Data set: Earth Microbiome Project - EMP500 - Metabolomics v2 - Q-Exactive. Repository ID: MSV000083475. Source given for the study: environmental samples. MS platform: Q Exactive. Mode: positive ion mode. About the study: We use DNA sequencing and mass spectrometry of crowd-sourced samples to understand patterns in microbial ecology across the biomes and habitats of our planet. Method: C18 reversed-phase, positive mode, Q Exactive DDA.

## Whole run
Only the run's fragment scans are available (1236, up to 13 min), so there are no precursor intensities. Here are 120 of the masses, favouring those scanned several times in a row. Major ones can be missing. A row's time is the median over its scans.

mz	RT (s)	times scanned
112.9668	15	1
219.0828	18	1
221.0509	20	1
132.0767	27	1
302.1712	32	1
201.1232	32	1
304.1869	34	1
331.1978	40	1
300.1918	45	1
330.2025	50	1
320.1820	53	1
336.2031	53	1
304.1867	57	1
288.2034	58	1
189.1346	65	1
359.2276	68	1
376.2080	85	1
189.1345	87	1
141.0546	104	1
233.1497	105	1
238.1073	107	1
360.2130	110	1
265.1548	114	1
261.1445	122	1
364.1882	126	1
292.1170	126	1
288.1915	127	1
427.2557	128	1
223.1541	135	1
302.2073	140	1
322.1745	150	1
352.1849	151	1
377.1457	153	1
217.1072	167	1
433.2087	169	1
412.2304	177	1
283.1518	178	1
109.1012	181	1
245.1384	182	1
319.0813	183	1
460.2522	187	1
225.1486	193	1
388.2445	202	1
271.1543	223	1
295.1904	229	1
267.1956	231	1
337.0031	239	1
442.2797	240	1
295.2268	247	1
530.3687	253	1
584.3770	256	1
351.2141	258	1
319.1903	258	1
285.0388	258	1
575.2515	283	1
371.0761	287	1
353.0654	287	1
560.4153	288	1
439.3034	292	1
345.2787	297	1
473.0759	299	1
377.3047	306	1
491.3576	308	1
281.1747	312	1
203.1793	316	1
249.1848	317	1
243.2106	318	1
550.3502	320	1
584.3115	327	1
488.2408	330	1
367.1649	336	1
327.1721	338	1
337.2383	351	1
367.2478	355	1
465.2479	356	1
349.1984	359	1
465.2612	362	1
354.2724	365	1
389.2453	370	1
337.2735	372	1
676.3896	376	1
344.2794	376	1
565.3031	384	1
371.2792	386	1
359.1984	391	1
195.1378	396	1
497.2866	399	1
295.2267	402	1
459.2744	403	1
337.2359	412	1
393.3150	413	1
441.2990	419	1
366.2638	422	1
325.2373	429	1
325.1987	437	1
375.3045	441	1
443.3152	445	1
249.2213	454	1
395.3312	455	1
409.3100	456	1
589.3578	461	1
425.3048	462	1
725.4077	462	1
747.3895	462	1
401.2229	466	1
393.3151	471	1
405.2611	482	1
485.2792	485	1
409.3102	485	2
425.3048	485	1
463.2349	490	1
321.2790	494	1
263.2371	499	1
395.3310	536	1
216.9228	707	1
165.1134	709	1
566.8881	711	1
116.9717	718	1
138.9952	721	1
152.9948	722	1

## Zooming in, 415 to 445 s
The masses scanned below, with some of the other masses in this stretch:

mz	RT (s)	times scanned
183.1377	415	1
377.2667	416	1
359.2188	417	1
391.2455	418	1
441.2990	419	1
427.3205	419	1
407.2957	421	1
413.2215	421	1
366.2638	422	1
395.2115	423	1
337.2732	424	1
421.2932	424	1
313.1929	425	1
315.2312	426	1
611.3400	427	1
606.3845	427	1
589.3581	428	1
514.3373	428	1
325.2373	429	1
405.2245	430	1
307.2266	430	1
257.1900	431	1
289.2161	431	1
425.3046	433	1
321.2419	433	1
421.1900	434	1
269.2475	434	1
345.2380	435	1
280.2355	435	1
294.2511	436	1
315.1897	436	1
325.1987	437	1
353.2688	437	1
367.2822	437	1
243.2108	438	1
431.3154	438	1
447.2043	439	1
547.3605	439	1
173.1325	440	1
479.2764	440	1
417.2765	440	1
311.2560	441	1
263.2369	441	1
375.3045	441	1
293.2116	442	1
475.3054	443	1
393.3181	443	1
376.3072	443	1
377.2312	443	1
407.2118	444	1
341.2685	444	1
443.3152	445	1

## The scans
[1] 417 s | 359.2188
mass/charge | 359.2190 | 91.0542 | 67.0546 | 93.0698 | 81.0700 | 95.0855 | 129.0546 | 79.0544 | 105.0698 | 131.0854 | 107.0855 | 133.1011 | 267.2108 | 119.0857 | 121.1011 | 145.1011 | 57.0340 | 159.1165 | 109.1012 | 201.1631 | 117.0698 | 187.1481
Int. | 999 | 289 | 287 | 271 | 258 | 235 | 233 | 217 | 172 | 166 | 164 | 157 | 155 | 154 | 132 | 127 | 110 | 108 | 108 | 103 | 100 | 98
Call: Tentative composition C20H32NaO4+.
Peaks:
- 359.2190 = C20H32NaO4+ (precursor)
- 267.2108 = C20H27+
- 201.1631 = C15H21+
- 187.1481 = C14H19+
- 159.1165 = C12H15+
- 145.1011 = C11H13+
- 131.0854 = C10H11+
- 129.0546 = C6H9O3+
- 119.0857 = C9H11+
- 117.0698 = C9H9+
- 109.1012 = C8H13+
- 107.0855 = C8H11+
- 105.0698 = C8H9+
- 95.0855 = C7H11+
- 93.0698 = C7H9+
- 91.0542 = C7H7+
- 81.0700 = C6H9+
- 79.0544 = C6H7+
- 67.0546 = C5H7+
- 57.0340 = C3H5O+

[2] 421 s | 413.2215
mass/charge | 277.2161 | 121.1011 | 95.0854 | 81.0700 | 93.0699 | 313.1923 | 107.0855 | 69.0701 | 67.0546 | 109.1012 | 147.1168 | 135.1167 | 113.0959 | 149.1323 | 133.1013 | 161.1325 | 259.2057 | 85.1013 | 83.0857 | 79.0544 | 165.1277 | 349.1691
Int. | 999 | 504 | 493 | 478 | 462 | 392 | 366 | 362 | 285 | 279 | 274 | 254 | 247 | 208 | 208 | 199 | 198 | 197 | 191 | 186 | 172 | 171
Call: Ranked ion formulas (unconfirmed): C19H33N4O4S+ 0.37. Fragments with one fitting formula: 165.1277 C11H17O+, 161.1325 C12H17+, 149.1323 C11H17+, 147.1168 C11H15+, 113.0959 C7H13O+, 109.1012 C8H13+, 107.0855 C8H11+, 95.0854 C7H11+, 93.0699 C7H9+, 85.1013 C6H13+, 83.0857 C6H11+, 81.0700 C6H9+, 79.0544 C6H7+, 69.0701 C5H9+, 67.0546 C5H7+.

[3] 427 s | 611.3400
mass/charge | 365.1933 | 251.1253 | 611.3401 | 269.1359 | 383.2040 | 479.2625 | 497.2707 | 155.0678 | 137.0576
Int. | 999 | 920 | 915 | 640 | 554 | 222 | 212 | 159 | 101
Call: Ion C30H52NaO11+, likely [M+Na]+ of C30H52O11; structure open.
Possible structures for C30H52O11 [M+Na]+ (probability):
- CCC(C)C(O)C(=O)OC(C(=O)OC(C(=O)OC(C(=O)OC(C(=O)O)C(C)CC)C(C)CC)C(C)CC)C(C)CC (in silico), p=11%
- other, p=89%
Peaks:
- 611.3401 = C30H52NaO11+ (precursor)
- 497.2707 = C24H42NaO9+
- 479.2625 = C24H40NaO8+
- 383.2040 = C18H32NaO7+
- 365.1933 = C18H30NaO6+
- 269.1359 = C12H22NaO5+
- 251.1253 = C12H20NaO4+
- 155.0678 = C6H12NaO3+
- 137.0576 = C6H10NaO2+

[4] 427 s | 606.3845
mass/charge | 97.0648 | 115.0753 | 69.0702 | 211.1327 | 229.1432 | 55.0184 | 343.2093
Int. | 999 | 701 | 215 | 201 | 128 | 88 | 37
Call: Comes out with scan 3, and the two masses fit one molecule, C30H52O11, as [M+Na]+ there and [M+NH4]+ here. The ion is then C30H56NO11+.
Peaks:
- 229.1432 = C12H21O4+
- 211.1327 = C12H19O3+
- 115.0753 = C6H11O2+
- 97.0648 = C6H9O+
- 69.0702 = C5H9+
- 55.0184 = C3H3O+

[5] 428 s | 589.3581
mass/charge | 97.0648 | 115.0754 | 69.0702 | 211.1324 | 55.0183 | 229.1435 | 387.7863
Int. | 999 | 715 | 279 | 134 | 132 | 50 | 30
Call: Elutes with scan 3, and together they fit one molecule, C30H52O11, as [M+Na]+ there and [M+H]+ here. That would make the ion C30H53O11+.
Peaks:
- 229.1435 = C12H21O4+
- 211.1324 = C12H19O3+
- 115.0754 = C6H11O2+
- 97.0648 = C6H9O+
- 69.0702 = C5H9+
- 55.0183 = C3H3O+

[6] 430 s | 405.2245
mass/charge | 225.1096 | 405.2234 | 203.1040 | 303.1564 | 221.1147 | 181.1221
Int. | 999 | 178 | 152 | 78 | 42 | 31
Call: Ion C21H34NaO6+, likely [M+Na]+ of C21H34O6; structure open.
Peaks:
- 405.2234 = C21H34NaO6+ (precursor)
- 303.1564 = C16H24NaO4+
- 225.1096 = C10H18NaO4+
- 221.1147 = C11H18NaO3+
- 203.1040 = C11H16NaO2+

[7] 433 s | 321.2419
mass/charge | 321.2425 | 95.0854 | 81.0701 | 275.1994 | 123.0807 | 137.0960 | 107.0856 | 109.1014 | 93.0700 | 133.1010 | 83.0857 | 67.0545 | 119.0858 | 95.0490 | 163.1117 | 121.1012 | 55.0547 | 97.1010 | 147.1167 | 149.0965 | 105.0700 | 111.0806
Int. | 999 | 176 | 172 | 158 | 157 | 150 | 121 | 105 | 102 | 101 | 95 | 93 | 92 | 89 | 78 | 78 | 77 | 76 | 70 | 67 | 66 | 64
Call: Tentatively the lipid FA 18:4;O ethyl ester (C20H32O3, [M+H]+).
Peaks:
- 321.2425 = C20H33O3+ (precursor)
- 163.1117 = C11H15O+
- 149.0965 = C10H13O+
- 147.1167 = C11H15+
- 137.0960 = C9H13O+
- 123.0807 = C8H11O+
- 119.0858 = C9H11+
- 111.0806 = C7H11O+
- 109.1014 = C8H13+
- 107.0856 = C8H11+
- 105.0700 = C8H9+
- 97.1010 = C7H13+
- 95.0854 = C7H11+
- 95.0490 = C6H7O+
- 93.0700 = C7H9+
- 83.0857 = C6H11+
- 81.0701 = C6H9+
- 67.0545 = C5H7+
- 55.0547 = C4H7+

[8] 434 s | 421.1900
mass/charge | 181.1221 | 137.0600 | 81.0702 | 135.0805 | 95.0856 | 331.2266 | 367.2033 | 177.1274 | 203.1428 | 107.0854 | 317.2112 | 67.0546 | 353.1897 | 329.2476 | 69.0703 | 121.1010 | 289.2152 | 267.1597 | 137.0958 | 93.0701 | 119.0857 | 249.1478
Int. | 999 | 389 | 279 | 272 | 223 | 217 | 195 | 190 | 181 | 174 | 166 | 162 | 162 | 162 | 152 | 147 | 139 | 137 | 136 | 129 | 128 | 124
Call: Ranked ion formulas (unconfirmed): C20H29N4O4S+ 0.22. Fragments with one fitting formula: 137.0958 C9H13O+, 137.0600 C8H9O2+, 135.0805 C9H11O+, 119.0857 C9H11+, 107.0854 C8H11+, 95.0856 C7H11+, 93.0701 C7H9+, 81.0702 C6H9+, 69.0703 C5H9+, 67.0546 C5H7+.

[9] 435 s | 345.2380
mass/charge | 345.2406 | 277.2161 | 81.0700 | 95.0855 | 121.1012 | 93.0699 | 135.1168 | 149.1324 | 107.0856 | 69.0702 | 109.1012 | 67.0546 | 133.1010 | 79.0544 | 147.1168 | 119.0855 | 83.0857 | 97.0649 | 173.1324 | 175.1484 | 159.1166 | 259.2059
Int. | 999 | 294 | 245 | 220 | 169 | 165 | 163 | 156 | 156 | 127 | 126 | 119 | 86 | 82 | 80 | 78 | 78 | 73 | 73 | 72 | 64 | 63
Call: Fragments with one fitting formula: 149.1324 C11H17+, 147.1168 C11H15+, 119.0855 C9H11+, 109.1012 C8H13+, 107.0856 C8H11+, 97.0649 C6H9O+, 95.0855 C7H11+, 93.0699 C7H9+, 83.0857 C6H11+, 81.0700 C6H9+, 79.0544 C6H7+, 69.0702 C5H9+, 67.0546 C5H7+.

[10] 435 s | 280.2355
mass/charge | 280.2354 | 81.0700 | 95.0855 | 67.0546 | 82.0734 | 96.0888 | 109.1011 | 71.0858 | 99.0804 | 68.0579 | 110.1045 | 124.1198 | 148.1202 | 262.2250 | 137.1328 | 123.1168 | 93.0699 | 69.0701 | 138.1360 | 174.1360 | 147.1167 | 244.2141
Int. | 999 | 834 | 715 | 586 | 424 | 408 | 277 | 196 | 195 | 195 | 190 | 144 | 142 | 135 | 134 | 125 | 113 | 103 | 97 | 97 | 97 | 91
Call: The ion is C18H31O2+. The selected precursor is its M+1 isotope peak.

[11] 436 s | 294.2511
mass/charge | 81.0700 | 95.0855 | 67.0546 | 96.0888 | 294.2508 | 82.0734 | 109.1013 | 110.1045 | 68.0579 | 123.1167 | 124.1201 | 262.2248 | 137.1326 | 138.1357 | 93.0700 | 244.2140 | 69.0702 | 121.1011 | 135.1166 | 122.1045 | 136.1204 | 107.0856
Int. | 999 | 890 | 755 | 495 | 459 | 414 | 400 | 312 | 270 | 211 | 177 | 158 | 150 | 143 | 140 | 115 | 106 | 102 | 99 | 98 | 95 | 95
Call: Tentative composition C19H33O2+. The selected precursor is its M+1 isotope peak.

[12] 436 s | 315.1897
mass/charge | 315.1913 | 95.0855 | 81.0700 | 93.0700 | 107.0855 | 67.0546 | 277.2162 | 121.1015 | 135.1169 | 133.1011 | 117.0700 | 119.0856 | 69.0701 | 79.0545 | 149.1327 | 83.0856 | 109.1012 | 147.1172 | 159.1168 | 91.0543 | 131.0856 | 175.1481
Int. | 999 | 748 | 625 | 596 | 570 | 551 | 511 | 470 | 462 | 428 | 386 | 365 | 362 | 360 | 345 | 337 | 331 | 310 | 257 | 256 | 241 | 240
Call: Ranked ion formulas (unconfirmed): C19H27N2S+ 0.45. Fragments with one fitting formula: 159.1168 C12H15+, 149.1327 C11H17+, 147.1172 C11H15+, 131.0856 C10H11+, 119.0856 C9H11+, 117.0700 C9H9+, 109.1012 C8H13+, 107.0855 C8H11+, 95.0855 C7H11+, 93.0700 C7H9+, 91.0543 C7H7+, 83.0856 C6H11+, 81.0700 C6H9+, 79.0545 C6H7+, 69.0701 C5H9+, 67.0546 C5H7+. Possible markers: 91.0543 (benzyl or tropylium).

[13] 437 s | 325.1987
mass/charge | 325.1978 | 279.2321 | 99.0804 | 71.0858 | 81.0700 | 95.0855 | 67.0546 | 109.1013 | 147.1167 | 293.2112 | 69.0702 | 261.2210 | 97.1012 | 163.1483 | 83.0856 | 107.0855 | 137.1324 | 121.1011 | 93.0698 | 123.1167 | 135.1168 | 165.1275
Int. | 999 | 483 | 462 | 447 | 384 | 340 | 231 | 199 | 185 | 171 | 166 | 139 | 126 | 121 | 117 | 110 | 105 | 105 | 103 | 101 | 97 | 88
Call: Fragments with one fitting formula: 163.1483 C12H19+, 147.1167 C11H15+, 137.1324 C10H17+, 123.1167 C9H15+, 109.1013 C8H13+, 107.0855 C8H11+, 99.0804 C6H11O+, 97.1012 C7H13+, 95.0855 C7H11+, 93.0698 C7H9+, 83.0856 C6H11+, 81.0700 C6H9+, 71.0858 C5H11+, 69.0702 C5H9+, 67.0546 C5H7+.

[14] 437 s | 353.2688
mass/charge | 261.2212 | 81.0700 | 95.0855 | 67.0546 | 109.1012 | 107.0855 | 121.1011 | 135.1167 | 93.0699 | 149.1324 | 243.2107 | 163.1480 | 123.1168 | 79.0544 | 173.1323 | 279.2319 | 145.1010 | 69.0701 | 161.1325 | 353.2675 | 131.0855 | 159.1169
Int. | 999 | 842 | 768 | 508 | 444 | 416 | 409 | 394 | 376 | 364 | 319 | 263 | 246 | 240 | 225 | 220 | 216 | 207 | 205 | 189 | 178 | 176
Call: Tentatively the lipid MG 18:3 (C21H36O4, [M+H]+).
Peaks:
- 353.2675 = C21H37O4+ (precursor)
- 279.2319 = C18H31O2+
- 261.2212 = C18H29O+
- 243.2107 = C18H27+
- 173.1323 = C13H17+
- 163.1480 = C12H19+
- 161.1325 = C12H17+
- 159.1169 = C12H15+
- 149.1324 = C11H17+
- 145.1010 = C11H13+
- 131.0855 = C10H11+
- 123.1168 = C9H15+
- 109.1012 = C8H13+
- 107.0855 = C8H11+
- 95.0855 = C7H11+
- 93.0699 = C7H9+
- 81.0700 = C6H9+
- 79.0544 = C6H7+
- 69.0701 = C5H9+
- 67.0546 = C5H7+

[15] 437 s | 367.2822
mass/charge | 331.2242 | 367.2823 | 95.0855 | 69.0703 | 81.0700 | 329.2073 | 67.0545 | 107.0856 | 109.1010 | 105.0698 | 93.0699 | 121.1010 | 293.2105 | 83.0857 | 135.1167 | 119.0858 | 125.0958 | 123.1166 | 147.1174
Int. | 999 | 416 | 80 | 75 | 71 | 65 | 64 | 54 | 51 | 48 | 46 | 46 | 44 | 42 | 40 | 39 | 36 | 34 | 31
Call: Fragments with one fitting formula: 109.1010 C8H13+, 107.0856 C8H11+, 95.0855 C7H11+, 81.0700 C6H9+, 69.0703 C5H9+, 67.0545 C5H7+.

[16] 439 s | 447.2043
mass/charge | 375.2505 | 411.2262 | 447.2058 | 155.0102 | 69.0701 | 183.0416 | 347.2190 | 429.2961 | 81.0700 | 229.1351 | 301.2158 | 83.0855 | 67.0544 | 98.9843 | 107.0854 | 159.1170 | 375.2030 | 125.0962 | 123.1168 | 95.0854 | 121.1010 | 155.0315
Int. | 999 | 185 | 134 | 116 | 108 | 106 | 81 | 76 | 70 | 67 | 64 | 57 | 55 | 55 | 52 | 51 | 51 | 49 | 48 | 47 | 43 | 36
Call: Fragments with one fitting formula: 159.1170 C12H15+, 107.0854 C8H11+, 83.0855 C6H11+, 81.0700 C6H9+, 69.0701 C5H9+, 67.0544 C5H7+.

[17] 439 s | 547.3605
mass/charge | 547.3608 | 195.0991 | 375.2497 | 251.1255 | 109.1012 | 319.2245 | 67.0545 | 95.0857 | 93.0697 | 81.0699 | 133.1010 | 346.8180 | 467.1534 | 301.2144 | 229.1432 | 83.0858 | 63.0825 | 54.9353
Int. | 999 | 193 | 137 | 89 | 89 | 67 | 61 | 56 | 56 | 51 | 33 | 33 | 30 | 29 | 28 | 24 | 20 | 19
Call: Ion C30H52NaO7+, likely [M+Na]+ of C30H52O7; structure open.
Peaks:
- 547.3608 = C30H52NaO7+ (precursor)
- 375.2497 = C21H36NaO4+
- 319.2245 = C18H32NaO3+
- 301.2144 = C18H30NaO2+
- 251.1255 = C12H20NaO4+
- 229.1432 = C12H21O4+
- 195.0991 = C9H16NaO3+
- 109.1012 = C8H13+
- 95.0857 = C7H11+
- 93.0697 = C7H9+
- 83.0858 = C6H11+
- 81.0699 = C6H9+
- 67.0545 = C5H7+

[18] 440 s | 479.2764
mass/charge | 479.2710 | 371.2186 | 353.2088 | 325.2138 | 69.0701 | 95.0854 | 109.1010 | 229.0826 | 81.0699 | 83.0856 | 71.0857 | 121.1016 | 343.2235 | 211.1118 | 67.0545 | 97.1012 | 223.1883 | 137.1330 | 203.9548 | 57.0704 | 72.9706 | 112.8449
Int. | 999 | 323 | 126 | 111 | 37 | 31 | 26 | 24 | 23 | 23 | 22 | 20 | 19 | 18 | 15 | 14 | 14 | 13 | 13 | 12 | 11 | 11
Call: Ranked ion formulas (unconfirmed): C23H44O8P+ 0.50. Fragments with one fitting formula: 109.1010 C8H13+, 95.0854 C7H11+, 83.0856 C6H11+, 81.0699 C6H9+, 71.0857 C5H11+, 69.0701 C5H9+.

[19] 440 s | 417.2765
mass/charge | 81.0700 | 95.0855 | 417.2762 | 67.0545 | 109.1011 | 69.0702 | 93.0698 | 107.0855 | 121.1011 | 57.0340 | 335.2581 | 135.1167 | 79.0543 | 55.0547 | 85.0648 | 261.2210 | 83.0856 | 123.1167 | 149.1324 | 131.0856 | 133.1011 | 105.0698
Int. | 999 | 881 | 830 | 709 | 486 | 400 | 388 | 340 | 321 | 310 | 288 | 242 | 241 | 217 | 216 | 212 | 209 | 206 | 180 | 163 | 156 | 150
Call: Tentative composition C27H38NaO2+. This ion alone may not settle the call.
Peaks:
- 417.2762 = C27H38NaO2+ (precursor)
- 261.2210 = C18H29O+
- 149.1324 = C11H17+
- 131.0856 = C10H11+
- 123.1167 = C9H15+
- 109.1011 = C8H13+
- 107.0855 = C8H11+
- 105.0698 = C8H9+
- 95.0855 = C7H11+
- 93.0698 = C7H9+
- 85.0648 = C5H9O+
- 83.0856 = C6H11+
- 81.0700 = C6H9+
- 79.0543 = C6H7+
- 69.0702 = C5H9+
- 67.0545 = C5H7+
- 57.0340 = C3H5O+
- 55.0547 = C4H7+

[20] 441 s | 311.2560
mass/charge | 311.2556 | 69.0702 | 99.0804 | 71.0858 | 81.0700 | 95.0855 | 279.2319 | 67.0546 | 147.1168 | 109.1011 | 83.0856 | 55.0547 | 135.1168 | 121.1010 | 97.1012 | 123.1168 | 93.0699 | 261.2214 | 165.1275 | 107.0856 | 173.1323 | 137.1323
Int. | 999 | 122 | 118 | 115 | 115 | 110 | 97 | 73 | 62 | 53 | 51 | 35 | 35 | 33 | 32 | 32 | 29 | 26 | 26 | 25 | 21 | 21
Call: Fragments with one fitting formula: 137.1323 C10H17+, 109.1011 C8H13+, 107.0856 C8H11+, 99.0804 C6H11O+, 97.1012 C7H13+, 95.0855 C7H11+, 93.0699 C7H9+, 83.0856 C6H11+, 81.0700 C6H9+, 71.0858 C5H11+, 69.0702 C5H9+, 67.0546 C5H7+.

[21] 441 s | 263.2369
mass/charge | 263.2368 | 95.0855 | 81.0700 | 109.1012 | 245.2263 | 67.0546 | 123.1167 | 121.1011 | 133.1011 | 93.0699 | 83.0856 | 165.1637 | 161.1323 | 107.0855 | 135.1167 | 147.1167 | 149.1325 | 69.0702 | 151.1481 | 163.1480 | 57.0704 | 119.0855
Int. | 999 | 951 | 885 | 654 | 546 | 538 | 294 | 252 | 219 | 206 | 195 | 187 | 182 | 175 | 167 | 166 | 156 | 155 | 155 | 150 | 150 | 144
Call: The ion is C18H31O+. Class: Fatty Acyls.
Peaks:
- 263.2368 = C18H31O+ (precursor)
- 245.2263 = C18H29+
- 165.1637 = C12H21+
- 163.1480 = C12H19+
- 161.1323 = C12H17+
- 151.1481 = C11H19+
- 149.1325 = C11H17+
- 147.1167 = C11H15+
- 123.1167 = C9H15+
- 119.0855 = C9H11+
- 109.1012 = C8H13+
- 107.0855 = C8H11+
- 95.0855 = C7H11+
- 93.0699 = C7H9+
- 83.0856 = C6H11+
- 81.0700 = C6H9+
- 69.0702 = C5H9+
- 67.0546 = C5H7+
- 57.0704 = C4H9+

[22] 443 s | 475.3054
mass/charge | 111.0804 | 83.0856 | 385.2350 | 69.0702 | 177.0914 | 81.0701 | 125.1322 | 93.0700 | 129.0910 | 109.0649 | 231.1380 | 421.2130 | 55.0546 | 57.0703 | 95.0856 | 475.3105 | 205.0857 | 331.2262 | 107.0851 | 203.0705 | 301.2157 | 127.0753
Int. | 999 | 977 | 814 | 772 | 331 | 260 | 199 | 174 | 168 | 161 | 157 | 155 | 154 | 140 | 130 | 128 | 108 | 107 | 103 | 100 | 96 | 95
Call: Tentative composition C28H43O6+.
Possible structures (probability):
- CC(=O)C1CC(OC(=O)C=C(C)C(C)C)C2(O)C3CC=C4CC(O)CCC4(C)C3CC2(O)C1C as [M+H]+, p=14%
- 24(28)-Dehydromakisterone, C=C(CC(O)C(C)(O)C1CCC2(O)C3=CC(=O)C4CC(O)C(O)CC4(C)C3CCC12C)C(C)(C)O as [M+H-H2O]+, p=12%
- C=C1CC(C(C)(O)C2CCC3(O)C4=CC(=O)C5CC(O)C(O)CC5(C)C4CCC23C)OC1(C)C as [M+H]+, p=5%
- C=C1CC(O)C(C)(C2CCC3(O)C4=CC(=O)C5CC(O)C(O)CC5(C)C4CCC23C)OC1(C)C as [M+H]+, p=4%
- other, p=65%
Peaks:
- 475.3105 = C28H43O6+ (precursor)
- 331.2262 = C21H31O3+
- 301.2157 = C20H29O2+
- 231.1380 = C15H19O2+
- 205.0857 = C12H13O3+
- 203.0705 = C12H11O3+
- 177.0914 = C11H13O2+
- 129.0910 = C7H13O2+
- 127.0753 = C7H11O2+
- 125.1322 = C9H17+
- 111.0804 = C7H11O+
- 109.0649 = C7H9O+
- 107.0851 = C8H11+
- 95.0856 = C7H11+
- 93.0700 = C7H9+
- 83.0856 = C6H11+
- 81.0701 = C6H9+
- 69.0702 = C5H9+
- 57.0703 = C4H9+
- 55.0546 = C4H7+

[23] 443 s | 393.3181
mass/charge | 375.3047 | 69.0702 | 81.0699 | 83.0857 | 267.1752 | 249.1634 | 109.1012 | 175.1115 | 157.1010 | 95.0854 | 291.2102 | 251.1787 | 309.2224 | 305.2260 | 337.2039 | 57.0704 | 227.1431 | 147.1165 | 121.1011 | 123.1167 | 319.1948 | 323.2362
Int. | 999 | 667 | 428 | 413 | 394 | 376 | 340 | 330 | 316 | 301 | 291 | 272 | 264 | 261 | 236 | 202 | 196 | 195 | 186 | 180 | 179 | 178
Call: Fragments with one fitting formula: 157.1010 C12H13+, 147.1165 C11H15+, 123.1167 C9H15+, 109.1012 C8H13+, 95.0854 C7H11+, 83.0857 C6H11+, 81.0699 C6H9+, 69.0702 C5H9+.

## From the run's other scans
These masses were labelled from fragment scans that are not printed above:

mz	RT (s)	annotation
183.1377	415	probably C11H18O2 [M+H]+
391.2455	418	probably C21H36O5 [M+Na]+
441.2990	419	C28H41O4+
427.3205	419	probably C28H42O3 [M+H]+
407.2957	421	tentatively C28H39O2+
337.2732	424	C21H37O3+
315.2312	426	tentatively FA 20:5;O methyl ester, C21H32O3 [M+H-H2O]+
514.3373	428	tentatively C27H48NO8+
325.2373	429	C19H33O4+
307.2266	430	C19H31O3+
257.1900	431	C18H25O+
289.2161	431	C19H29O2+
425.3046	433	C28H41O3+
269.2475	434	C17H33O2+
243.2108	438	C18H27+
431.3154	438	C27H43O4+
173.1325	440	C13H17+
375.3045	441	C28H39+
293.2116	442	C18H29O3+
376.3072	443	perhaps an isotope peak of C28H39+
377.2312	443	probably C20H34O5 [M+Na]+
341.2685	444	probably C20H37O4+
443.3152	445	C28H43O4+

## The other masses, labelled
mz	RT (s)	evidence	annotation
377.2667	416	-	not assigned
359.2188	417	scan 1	tentatively C20H32NaO4+
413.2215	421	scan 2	not assigned
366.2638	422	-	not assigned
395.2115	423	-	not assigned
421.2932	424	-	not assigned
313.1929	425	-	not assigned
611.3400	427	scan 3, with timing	probably [M+Na]+ of the molecule that gives 606.3845 (C30H52O11)
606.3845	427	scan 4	probably C30H52O11 [M+NH4]+
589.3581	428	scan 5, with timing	probably [M+H]+ of the molecule that gives 606.3845 (C30H52O11)
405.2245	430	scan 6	probably C21H34O6 [M+Na]+
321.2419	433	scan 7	tentatively FA 18:4;O ethyl ester, C20H32O3 [M+H]+
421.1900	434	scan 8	not assigned
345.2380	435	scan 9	not assigned
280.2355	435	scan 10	perhaps an isotope peak of C18H31O2+
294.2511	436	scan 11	perhaps an isotope peak of C19H33O2+
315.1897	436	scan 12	not assigned
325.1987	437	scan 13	not assigned
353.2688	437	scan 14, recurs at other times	tentatively MG 18:3, C21H36O4 [M+H]+ (perhaps background, or a peak's tail)
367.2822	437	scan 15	not assigned
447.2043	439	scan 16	not assigned
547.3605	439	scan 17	probably C30H52O7 [M+Na]+
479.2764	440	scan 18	not assigned
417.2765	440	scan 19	tentatively C27H38NaO2+
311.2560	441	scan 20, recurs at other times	not assigned (perhaps background, or a peak's tail)
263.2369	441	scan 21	C18H31O+
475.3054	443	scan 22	tentatively C28H43O6+
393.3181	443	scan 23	not assigned
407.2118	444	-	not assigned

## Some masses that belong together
- At 427 s, 3 masses probably come from one molecule, C30H52O11: 606.3845 [M+NH4]+, 589.3581 [M+H]+ and 611.3400 [M+Na]+.